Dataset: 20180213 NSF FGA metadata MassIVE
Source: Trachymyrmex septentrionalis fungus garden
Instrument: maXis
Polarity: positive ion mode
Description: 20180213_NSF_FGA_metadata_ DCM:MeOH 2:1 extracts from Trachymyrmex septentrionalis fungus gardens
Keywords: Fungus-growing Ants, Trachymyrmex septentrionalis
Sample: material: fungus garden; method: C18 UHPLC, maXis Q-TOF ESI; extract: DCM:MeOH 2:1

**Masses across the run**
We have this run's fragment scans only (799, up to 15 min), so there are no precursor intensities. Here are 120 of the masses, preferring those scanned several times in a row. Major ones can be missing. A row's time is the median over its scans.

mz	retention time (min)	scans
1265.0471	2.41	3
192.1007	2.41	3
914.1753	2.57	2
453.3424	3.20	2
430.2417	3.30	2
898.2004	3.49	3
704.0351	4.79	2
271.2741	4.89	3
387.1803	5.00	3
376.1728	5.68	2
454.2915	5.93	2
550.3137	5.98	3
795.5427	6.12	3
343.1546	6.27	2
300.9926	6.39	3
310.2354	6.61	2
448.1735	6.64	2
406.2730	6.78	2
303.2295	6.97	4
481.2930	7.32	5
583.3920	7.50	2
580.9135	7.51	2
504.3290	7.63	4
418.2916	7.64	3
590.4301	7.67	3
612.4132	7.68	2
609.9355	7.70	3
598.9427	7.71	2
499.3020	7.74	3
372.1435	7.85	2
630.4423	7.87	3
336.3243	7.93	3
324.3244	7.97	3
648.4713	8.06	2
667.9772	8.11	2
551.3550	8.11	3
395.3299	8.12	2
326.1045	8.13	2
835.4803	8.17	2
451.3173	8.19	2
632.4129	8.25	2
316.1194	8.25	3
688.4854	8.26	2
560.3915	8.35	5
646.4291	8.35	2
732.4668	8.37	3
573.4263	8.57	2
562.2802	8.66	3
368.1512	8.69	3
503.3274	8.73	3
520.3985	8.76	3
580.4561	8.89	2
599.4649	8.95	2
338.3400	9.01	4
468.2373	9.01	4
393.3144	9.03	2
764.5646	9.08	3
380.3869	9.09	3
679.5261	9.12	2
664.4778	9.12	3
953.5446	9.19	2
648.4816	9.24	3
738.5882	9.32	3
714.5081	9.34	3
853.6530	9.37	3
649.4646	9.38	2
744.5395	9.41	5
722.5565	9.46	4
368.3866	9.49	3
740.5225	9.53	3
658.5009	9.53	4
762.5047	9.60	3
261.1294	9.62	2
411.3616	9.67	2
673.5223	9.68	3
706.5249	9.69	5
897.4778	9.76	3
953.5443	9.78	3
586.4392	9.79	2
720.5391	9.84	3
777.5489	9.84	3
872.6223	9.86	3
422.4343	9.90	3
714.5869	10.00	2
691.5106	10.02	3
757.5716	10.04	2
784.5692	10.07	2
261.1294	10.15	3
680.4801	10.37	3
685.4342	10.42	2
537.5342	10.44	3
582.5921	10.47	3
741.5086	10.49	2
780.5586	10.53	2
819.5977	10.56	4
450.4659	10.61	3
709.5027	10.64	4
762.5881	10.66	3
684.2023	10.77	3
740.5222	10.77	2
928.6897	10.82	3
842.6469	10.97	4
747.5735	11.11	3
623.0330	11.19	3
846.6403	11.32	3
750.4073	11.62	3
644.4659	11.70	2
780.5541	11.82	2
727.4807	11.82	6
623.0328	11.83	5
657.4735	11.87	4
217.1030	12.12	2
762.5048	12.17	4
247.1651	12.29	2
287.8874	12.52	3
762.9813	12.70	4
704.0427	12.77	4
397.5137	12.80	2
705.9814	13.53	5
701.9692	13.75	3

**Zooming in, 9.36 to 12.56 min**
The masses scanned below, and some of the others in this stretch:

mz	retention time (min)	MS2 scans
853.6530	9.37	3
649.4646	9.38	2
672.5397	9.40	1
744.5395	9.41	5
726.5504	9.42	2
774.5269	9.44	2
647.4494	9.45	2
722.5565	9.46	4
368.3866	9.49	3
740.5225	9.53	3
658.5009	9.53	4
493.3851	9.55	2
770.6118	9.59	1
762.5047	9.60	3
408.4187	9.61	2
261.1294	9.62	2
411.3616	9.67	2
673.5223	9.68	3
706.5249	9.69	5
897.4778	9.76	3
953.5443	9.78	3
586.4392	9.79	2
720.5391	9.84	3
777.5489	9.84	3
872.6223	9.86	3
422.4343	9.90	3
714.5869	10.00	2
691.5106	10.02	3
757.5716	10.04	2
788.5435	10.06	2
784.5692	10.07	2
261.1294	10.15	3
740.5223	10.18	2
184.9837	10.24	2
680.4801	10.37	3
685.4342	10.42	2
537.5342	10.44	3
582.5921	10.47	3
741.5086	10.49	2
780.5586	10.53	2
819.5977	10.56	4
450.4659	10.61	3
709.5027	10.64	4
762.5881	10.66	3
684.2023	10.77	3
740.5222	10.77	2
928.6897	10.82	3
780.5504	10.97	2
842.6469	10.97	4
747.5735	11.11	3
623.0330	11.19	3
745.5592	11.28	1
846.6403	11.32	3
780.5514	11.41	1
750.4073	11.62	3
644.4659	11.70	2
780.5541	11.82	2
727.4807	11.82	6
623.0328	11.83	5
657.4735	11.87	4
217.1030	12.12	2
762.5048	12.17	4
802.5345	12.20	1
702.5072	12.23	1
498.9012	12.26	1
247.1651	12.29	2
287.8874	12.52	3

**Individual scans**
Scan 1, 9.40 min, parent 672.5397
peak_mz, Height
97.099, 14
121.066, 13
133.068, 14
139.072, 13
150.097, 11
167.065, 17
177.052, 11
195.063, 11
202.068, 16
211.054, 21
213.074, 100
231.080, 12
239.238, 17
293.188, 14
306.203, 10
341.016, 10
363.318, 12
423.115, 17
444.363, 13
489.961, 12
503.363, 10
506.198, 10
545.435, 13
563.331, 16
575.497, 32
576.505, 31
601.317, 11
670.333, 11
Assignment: Tentative composition C38H74NO8+.

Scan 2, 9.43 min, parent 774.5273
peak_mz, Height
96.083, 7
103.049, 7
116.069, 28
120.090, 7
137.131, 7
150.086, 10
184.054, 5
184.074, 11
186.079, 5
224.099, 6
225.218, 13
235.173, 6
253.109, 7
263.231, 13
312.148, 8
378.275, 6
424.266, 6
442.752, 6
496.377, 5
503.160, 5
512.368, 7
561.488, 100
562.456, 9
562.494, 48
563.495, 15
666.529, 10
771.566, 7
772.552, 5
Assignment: Likely the lipid PS 35:2 (C41H76NO10P, [M+H]+). This scan alone may not settle the call. (p = 0.70).
Assigned peaks: 137.131: C10H17+ | 378.275: C19H41NO4P+ | 496.377: C25H55NO6P+ | 512.368: C25H55NO7P+ | 561.488: C36H65O4+ | 666.529: C39H72NO7+

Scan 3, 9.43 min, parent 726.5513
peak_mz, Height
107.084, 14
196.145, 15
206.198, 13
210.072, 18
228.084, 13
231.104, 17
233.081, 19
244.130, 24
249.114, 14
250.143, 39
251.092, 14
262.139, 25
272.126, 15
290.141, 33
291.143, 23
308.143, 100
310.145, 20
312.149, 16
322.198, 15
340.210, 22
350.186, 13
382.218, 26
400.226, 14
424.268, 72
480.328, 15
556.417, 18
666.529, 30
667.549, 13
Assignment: Tentative composition C41H76NO9+. (p = 0.73).
Assigned peaks: 107.084: C8H11+ | 233.081: C13H13O4+ | 250.143: C14H20NO3+ | 251.092: C13H15O5+ | 272.126: C16H18NO3+ | 291.143: C13H23O7+ | 340.210: C18H30NO5+ | 424.268: C23H38NO6+ | 556.417: C31H58NO7+ | 666.529: C39H72NO7+ (loss of C2H4O2) | 667.549: C40H75O7+ (loss of CHNO2)

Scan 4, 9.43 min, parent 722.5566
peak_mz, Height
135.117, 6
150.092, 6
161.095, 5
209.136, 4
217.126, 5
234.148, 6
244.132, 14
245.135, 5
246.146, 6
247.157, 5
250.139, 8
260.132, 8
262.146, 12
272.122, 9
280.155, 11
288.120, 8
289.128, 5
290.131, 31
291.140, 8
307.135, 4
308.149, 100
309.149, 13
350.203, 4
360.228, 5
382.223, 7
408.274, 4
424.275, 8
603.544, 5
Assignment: By mass alone: 150.092 C9H12NO+, 135.117 C10H15+.

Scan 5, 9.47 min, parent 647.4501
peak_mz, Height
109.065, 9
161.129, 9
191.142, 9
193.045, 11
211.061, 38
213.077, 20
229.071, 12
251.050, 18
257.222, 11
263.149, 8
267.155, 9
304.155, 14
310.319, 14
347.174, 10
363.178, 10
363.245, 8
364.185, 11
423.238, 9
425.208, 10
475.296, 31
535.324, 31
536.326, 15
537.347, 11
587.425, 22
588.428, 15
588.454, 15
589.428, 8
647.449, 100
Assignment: C36H64NaO8+; most likely C36H64O8 as [M+Na]+. No structure assigned. This scan alone may not settle the call. (p = 0.78).
Assigned peaks: 109.065: C7H9O+ | 191.142: C13H19O+ | 193.045: C8H10NaO4+ | 211.061: C10H11O5+ | 213.077: C10H13O5+ | 229.071: C10H13O6+ | 263.149: C12H23O6+ | 267.155: C13H24NaO4+ | 363.178: C18H28NaO6+ | 535.324: C28H48NaO8+ | 587.425: C34H60NaO6+ (loss of C2H4O2) | 647.449: C36H64NaO8+ (precursor)

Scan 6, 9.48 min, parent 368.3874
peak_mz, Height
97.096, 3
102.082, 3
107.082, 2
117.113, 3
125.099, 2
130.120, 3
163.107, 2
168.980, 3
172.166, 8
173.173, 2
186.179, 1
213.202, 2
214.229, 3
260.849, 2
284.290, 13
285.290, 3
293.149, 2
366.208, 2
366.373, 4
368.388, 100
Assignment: Tentative composition C24H50NO+. This scan alone may not settle the call.

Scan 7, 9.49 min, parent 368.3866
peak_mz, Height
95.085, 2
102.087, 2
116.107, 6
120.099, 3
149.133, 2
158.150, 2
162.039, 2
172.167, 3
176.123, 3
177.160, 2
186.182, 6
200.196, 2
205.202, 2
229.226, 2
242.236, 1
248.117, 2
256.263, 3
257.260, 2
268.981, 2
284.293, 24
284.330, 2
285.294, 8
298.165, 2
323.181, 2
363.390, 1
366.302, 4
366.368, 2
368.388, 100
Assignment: C24H50NO+; most likely C24H49NO as [M+H]+. No structure assigned. (p = 0.91). Class: Fatty Acyls.
Assigned peaks: 95.085: C7H11+ | 116.107: C6H14NO+ | 149.133: C11H17+ | 256.263: C16H34NO+ | 284.293: C18H38NO+ (loss of C6H12) | 284.330: C19H42N+ (loss of C5H8O) | 368.388: C24H50NO+ (precursor)
Structure candidates for C24H49NO [M+H]+, most likely first: N-hexyloctadecanamide, CCCCCCCCCCCCCCCCCC(=O)NCCCCCC 38% | N-dodecyldodecanamide, CCCCCCCCCCCCNC(=O)CCCCCCCCCCC 6% | N-(3,3-dimethylbutyl)octadecanamide, CCCCCCCCCCCCCCCCCC(=O)NCCC(C)(C)C 4% | not listed 52%

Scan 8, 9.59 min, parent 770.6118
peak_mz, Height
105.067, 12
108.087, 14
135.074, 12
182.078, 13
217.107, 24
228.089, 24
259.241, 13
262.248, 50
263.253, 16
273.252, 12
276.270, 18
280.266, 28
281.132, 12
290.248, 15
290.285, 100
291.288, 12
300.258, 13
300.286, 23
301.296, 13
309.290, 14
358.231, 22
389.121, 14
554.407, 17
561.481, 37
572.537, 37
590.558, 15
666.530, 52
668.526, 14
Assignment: Tentative composition C44H84NO9+. (p = 0.81).
Assigned peaks: 217.107: C10H17O5+ | 259.241: C19H31+ | 276.270: C19H34N+ | 281.132: C22H17+ | 290.248: C19H32NO+ | 290.285: C20H36N+ | 554.407: C31H56NO7+ | 572.537: C38H70NO2+ | 666.530: C39H72NO7+ | 668.526: C42H70NO5+

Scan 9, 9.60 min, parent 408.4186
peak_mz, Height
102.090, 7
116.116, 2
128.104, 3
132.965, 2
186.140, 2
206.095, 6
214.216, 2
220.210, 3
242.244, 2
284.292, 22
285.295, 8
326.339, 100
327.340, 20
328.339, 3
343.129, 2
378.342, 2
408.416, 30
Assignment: C27H54NO+; most likely C27H53NO as [M+H]+. No structure assigned. (p = 0.93).
Assigned peaks: 102.090: C5H12NO+ | 284.292: C18H38NO+ | 326.339: C21H44NO+ (loss of C6H10) | 408.416: C27H54NO+ (precursor)

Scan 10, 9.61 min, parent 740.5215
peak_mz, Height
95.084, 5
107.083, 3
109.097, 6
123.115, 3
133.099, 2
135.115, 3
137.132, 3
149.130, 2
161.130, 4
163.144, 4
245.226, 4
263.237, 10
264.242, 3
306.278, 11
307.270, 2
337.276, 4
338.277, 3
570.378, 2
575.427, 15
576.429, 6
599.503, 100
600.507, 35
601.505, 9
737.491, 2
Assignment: Level 3: PE 36:4 | C41H74NO8P | [M+H]+.
Assigned peaks: 95.084: C7H11+ | 245.226: C18H29+ | 263.237: C18H31O+ | 306.278: C20H36NO+ | 599.503: C39H67O4+

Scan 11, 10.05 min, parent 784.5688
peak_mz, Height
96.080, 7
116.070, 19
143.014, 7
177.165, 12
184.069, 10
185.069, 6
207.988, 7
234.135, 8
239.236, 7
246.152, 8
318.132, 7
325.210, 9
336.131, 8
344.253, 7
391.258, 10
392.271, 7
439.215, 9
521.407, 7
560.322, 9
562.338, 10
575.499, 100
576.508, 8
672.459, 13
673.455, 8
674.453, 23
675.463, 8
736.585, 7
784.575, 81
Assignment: By mass alone: 116.070 C5H10NO2+, 96.080 C6H10N+.

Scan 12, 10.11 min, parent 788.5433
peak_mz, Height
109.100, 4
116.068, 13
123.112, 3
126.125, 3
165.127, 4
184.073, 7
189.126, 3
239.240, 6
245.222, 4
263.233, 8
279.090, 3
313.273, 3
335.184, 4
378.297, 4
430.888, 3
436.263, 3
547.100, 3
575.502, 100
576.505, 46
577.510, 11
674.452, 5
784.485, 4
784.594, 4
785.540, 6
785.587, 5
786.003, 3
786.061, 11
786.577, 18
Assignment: Composition C42H79NO10P+; not identified further. (p = 0.99). Class: Glycerophospholipids.
Assigned peaks: 109.100: C8H13+ | 184.073: C5H15NO4P+ | 335.184: C19H27O5+ | 575.502: C37H67O4+ | 674.452: C39H65NO6P+

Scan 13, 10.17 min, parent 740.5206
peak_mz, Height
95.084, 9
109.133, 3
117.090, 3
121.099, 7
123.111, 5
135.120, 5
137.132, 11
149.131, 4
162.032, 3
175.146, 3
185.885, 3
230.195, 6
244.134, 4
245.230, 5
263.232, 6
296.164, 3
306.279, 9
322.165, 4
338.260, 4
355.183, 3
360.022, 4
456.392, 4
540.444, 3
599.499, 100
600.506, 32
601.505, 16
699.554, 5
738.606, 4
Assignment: Fragments are those of a phosphatidylethanolamine. Mass fits PE 36:4, C41H74NO8P, as [M+H]+.
Assigned peaks: 95.084: C7H11+ | 137.132: C10H17+ | 306.279: C20H36NO+ | 599.499: C39H67O4+

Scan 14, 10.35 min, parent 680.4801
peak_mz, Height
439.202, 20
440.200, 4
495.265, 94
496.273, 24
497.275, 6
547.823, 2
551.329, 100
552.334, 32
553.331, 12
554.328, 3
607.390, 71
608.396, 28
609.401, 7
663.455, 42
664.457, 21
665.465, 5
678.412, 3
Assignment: [M+NH4]+ of C42H63O4P, probably Tris(2,4-di-tert-butylphenyl)phosphate, CC(C)(C)c1ccc(OP(=O)(Oc2ccc(C(C)(C)C)cc2C(C)(C)C)Oc2ccc(C(C)(C)C)cc2C(C)(C)C)c(C(C)(C)C)c1. (p = 0.80). Class: Organic phosphoric acids and derivatives.
Assigned peaks: 439.202: C26H32O4P+ | 440.200: C25H31NO4P+ | 495.265: C30H40O4P+ | 551.329: C34H48O4P+ | 607.390: C38H56O4P+ (loss of C4H11N) | 663.455: C42H64O4P+ (loss of NH3)
Structure candidates for C42H63O4P [M+NH4]+, most likely first: Tris(2,4-di-tert-butylphenyl)phosphate, CC(C)(C)c1ccc(OP(=O)(Oc2ccc(C(C)(C)C)cc2C(C)(C)C)Oc2ccc(C(C)(C)C)cc2C(C)(C)C)c(C(C)(C)C)c1 80% | not listed 20%

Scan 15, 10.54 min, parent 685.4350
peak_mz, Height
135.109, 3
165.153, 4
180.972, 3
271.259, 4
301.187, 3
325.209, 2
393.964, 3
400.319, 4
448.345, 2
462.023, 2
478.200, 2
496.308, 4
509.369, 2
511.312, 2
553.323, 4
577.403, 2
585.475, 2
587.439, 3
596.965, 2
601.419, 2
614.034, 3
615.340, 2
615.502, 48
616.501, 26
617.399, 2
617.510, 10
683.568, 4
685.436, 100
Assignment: Appears at about the same time as scan 14, and together they fit one molecule, C42H63O4P, as [M+NH4]+ there and [M+Na]+ here. The ion is then C42H63NaO4P+.

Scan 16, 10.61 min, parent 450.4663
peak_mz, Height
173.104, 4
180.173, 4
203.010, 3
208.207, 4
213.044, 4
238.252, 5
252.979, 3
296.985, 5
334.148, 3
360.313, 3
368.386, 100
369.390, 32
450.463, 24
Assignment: C30H60NO+; most likely C30H59NO as [M+H]+. No structure assigned. (p = 0.75). Class: Fatty Acyls. This scan alone may not settle the call.
Assigned peaks: 180.173: C12H22N+ | 238.252: C16H32N+ | 368.386: C24H50NO+ (loss of C6H10) | 450.463: C30H60NO+ (precursor)

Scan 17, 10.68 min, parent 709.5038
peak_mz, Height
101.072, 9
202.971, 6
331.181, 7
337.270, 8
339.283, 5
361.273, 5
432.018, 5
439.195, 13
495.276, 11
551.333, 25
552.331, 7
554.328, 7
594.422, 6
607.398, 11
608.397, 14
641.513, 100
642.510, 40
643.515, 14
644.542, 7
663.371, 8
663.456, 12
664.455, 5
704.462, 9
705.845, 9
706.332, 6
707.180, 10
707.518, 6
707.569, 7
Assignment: Tentative composition C37H74O10P+.
Assigned peaks: 361.273: C23H37O3+ | 551.333: C27H52O9P+ | 607.398: C31H60O9P+ | 663.456: C35H68O9P+ (loss of C2H6O)

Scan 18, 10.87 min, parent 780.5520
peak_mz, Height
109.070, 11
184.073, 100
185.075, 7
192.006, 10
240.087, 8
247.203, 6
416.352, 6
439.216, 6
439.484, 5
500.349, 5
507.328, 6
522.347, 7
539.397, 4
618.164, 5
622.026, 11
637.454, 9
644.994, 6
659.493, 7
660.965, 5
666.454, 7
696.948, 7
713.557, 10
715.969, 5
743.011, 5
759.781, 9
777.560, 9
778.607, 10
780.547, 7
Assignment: [M+H]+ of PC 36:5, C44H78NO8P (rule-based lipid annotation).
Assigned peaks: 184.073: C5H15NO4P+ | 240.087: C11H14NO5+ | 416.352: C27H46NO2+ | 439.484: C30H63O+ | 500.349: C27H51NO5P+ | 637.454: C37H66O6P+ | 780.547: C44H79NO8P+ (precursor)

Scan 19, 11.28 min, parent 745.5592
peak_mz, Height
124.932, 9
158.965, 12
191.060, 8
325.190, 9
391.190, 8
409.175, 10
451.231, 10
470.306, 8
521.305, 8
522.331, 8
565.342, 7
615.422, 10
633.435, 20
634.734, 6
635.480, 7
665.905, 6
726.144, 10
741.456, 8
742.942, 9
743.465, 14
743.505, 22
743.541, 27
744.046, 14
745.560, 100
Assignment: Tentative composition C45H77O8+. This scan alone may not settle the call.

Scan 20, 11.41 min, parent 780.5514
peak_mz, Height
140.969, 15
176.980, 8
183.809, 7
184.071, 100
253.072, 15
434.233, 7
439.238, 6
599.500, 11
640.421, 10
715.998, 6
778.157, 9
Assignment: phosphatidylcholine; PC 36:5; C44H78NO8P; [M+H]+. Sum composition; the individual chains are not resolved.
Assigned peaks: 434.233: C20H37NO7P+ | 599.500: C39H67O4+

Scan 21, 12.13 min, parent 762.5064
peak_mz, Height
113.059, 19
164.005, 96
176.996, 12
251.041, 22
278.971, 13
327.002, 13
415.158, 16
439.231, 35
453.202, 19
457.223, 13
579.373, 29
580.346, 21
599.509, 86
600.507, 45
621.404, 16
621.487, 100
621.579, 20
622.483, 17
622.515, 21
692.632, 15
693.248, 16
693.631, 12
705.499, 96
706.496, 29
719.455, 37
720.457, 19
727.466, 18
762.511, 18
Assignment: Tentative composition C41H74NNaO8P+. This scan alone may not settle the call.

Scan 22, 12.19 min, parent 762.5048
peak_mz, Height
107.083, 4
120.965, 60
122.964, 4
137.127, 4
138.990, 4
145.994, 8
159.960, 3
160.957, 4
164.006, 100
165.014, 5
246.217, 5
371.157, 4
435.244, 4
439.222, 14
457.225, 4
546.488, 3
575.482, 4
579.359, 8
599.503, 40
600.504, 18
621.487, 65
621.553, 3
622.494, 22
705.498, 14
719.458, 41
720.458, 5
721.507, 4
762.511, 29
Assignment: Composition C41H74NNaO8P+; not identified further.

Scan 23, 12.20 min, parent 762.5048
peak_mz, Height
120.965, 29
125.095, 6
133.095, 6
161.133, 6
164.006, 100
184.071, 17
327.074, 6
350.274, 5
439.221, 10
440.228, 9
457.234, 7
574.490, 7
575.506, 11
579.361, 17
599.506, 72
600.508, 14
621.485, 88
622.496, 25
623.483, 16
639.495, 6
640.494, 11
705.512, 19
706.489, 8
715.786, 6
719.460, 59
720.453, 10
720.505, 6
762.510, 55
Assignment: Composition C41H74NNaO8P+; not identified further. (p = 0.95). Class: Glycerophospholipids.
Assigned peaks: 125.095: C8H13O+ | 161.133: C12H17+ | 599.506: C39H67O4+ | 719.460: C39H69NaO8P+ (loss of C2H5N) | 720.453: C38H68NNaO8P+ (loss of C3H6) | 762.510: C41H74NNaO8P+ (precursor)

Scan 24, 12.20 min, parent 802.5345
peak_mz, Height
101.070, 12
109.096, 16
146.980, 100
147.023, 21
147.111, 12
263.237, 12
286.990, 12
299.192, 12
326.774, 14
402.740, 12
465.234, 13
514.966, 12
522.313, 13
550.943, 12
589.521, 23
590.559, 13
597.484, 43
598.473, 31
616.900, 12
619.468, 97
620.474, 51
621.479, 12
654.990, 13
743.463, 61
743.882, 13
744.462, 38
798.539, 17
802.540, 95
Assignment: Tentative composition C44H78NNaO8P+. (p = 0.58). Class: Glycerophospholipids.
Assigned peaks: 263.237: C18H31O+ | 465.234: C23H39NaO6P+ | 522.313: C23H50NNaO8P+ | 743.463: C41H69NaO8P+ (loss of C3H9N) | 744.462: C40H68NNaO8P+ (loss of C4H10) | 802.540: C44H78NNaO8P+ (precursor)

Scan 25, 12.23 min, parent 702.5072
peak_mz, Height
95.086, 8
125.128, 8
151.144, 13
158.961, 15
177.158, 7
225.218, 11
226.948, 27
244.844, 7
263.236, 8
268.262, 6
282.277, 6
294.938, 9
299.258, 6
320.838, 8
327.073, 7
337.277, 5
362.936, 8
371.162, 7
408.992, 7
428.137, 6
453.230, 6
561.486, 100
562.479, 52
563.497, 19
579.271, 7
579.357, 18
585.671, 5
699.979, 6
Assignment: Fragments are those of a phosphatidylethanolamine. Mass fits PE 33:2, C38H72NO8P, as [M+H]+.
Assigned peaks: 95.086: C7H11+ | 263.236: C18H31O+ | 268.262: C17H34NO+ | 282.277: C18H36NO+ | 299.258: C18H35O3+ | 561.486: C36H65O4+

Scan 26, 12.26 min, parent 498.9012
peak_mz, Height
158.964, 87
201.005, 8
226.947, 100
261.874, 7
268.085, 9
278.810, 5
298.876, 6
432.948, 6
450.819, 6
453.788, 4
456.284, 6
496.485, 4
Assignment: Likely salt cluster ion. (p = 0.80)

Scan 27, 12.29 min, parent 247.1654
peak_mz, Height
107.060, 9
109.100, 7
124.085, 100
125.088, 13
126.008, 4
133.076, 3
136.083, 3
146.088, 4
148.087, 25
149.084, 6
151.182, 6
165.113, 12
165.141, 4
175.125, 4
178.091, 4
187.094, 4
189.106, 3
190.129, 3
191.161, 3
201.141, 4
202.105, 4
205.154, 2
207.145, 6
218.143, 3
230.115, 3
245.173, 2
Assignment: Composition C12H19N6+; not identified further. This scan alone may not settle the call. Much of the strong signal is not assigned to this ion.

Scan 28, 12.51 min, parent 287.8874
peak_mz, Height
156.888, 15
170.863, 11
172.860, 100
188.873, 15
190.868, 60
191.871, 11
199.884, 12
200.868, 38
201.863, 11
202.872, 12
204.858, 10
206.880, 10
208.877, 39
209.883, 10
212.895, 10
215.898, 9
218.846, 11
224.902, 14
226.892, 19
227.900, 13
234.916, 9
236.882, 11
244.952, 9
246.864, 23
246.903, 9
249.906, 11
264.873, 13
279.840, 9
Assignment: Tentative composition C5H4BrN3NaOS2+. This scan alone may not settle the call. Much of the strong signal is not assigned to this ion.

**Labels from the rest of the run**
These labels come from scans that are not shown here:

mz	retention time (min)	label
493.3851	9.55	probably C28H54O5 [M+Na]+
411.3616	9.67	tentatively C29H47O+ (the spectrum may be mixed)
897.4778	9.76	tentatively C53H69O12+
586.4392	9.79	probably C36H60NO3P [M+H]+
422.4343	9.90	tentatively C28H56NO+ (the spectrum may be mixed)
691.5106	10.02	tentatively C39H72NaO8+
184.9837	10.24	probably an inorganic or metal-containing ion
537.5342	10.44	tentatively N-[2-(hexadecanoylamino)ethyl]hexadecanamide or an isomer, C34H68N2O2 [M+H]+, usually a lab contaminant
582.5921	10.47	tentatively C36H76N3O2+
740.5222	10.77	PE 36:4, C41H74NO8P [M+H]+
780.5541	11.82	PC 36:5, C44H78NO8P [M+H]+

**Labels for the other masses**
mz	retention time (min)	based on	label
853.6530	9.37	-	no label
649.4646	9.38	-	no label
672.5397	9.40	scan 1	tentatively C38H74NO8+
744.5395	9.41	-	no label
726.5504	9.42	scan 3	tentatively C41H76NO9+
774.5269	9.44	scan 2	likely PS 35:2, C41H76NO10P [M+H]+
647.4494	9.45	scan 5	probably C36H64O8 [M+Na]+
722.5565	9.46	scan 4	no label
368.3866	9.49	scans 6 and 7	probably C24H49NO [M+H]+
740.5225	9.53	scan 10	PE 36:4, C41H74NO8P [M+H]+
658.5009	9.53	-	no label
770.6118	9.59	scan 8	tentatively C44H84NO9+
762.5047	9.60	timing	probably [M+Na]+ of the molecule that gives 740.5225 (PE 36:4)
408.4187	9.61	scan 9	probably C27H53NO [M+H]+
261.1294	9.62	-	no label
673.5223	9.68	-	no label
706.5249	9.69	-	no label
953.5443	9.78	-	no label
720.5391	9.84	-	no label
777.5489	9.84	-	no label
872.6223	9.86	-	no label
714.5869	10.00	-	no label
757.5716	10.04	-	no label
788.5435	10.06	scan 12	C42H79NO10P+
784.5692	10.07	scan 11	no label
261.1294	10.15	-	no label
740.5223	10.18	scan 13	PE 36:4, C41H74NO8P [M+H]+
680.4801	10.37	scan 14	likely Tris(2,4-di-tert-butylphenyl)phosphate, C42H63O4P [M+NH4]+, usually a lab contaminant
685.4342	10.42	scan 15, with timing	probably [M+Na]+ of the molecule that gives 680.4801 (likely Tris(2,4-di-tert-butylphenyl)phosphate), usually a lab contaminant
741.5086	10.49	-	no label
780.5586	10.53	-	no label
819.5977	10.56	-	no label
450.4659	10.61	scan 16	probably C30H59NO [M+H]+
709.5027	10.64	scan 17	tentatively C37H74O10P+
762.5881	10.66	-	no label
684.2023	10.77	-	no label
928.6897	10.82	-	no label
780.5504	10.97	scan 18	PC 36:5, C44H78NO8P [M+H]+
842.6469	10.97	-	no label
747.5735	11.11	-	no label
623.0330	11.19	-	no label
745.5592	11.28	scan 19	tentatively C45H77O8+
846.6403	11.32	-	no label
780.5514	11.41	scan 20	PC 36:5, C44H78NO8P [M+H]+
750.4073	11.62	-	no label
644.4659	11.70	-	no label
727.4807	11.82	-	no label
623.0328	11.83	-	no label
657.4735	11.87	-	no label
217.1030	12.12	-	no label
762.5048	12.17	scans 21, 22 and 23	tentatively C41H74NNaO8P+
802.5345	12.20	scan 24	tentatively C44H78NNaO8P+
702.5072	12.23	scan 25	PE 33:2, C38H72NO8P [M+H]+
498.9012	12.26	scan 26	probably a salt cluster ion
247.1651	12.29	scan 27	probably C12H19N6+ (the spectrum may be mixed)
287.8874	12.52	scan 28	tentatively C5H4BrN3NaOS2+ (the spectrum may be mixed)

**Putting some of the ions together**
- At 9.53 min, 2 masses probably come from one molecule, PE 36:4 (C41H74NO8P): 740.5225 [M+H]+ and 762.5047 [M+Na]+.
- At 10.37 min, 2 masses probably come from one molecule, likely Tris(2,4-di-tert-butylphenyl)phosphate (C42H63O4P), usually a lab contaminant: 680.4801 [M+NH4]+ and 685.4342 [M+Na]+.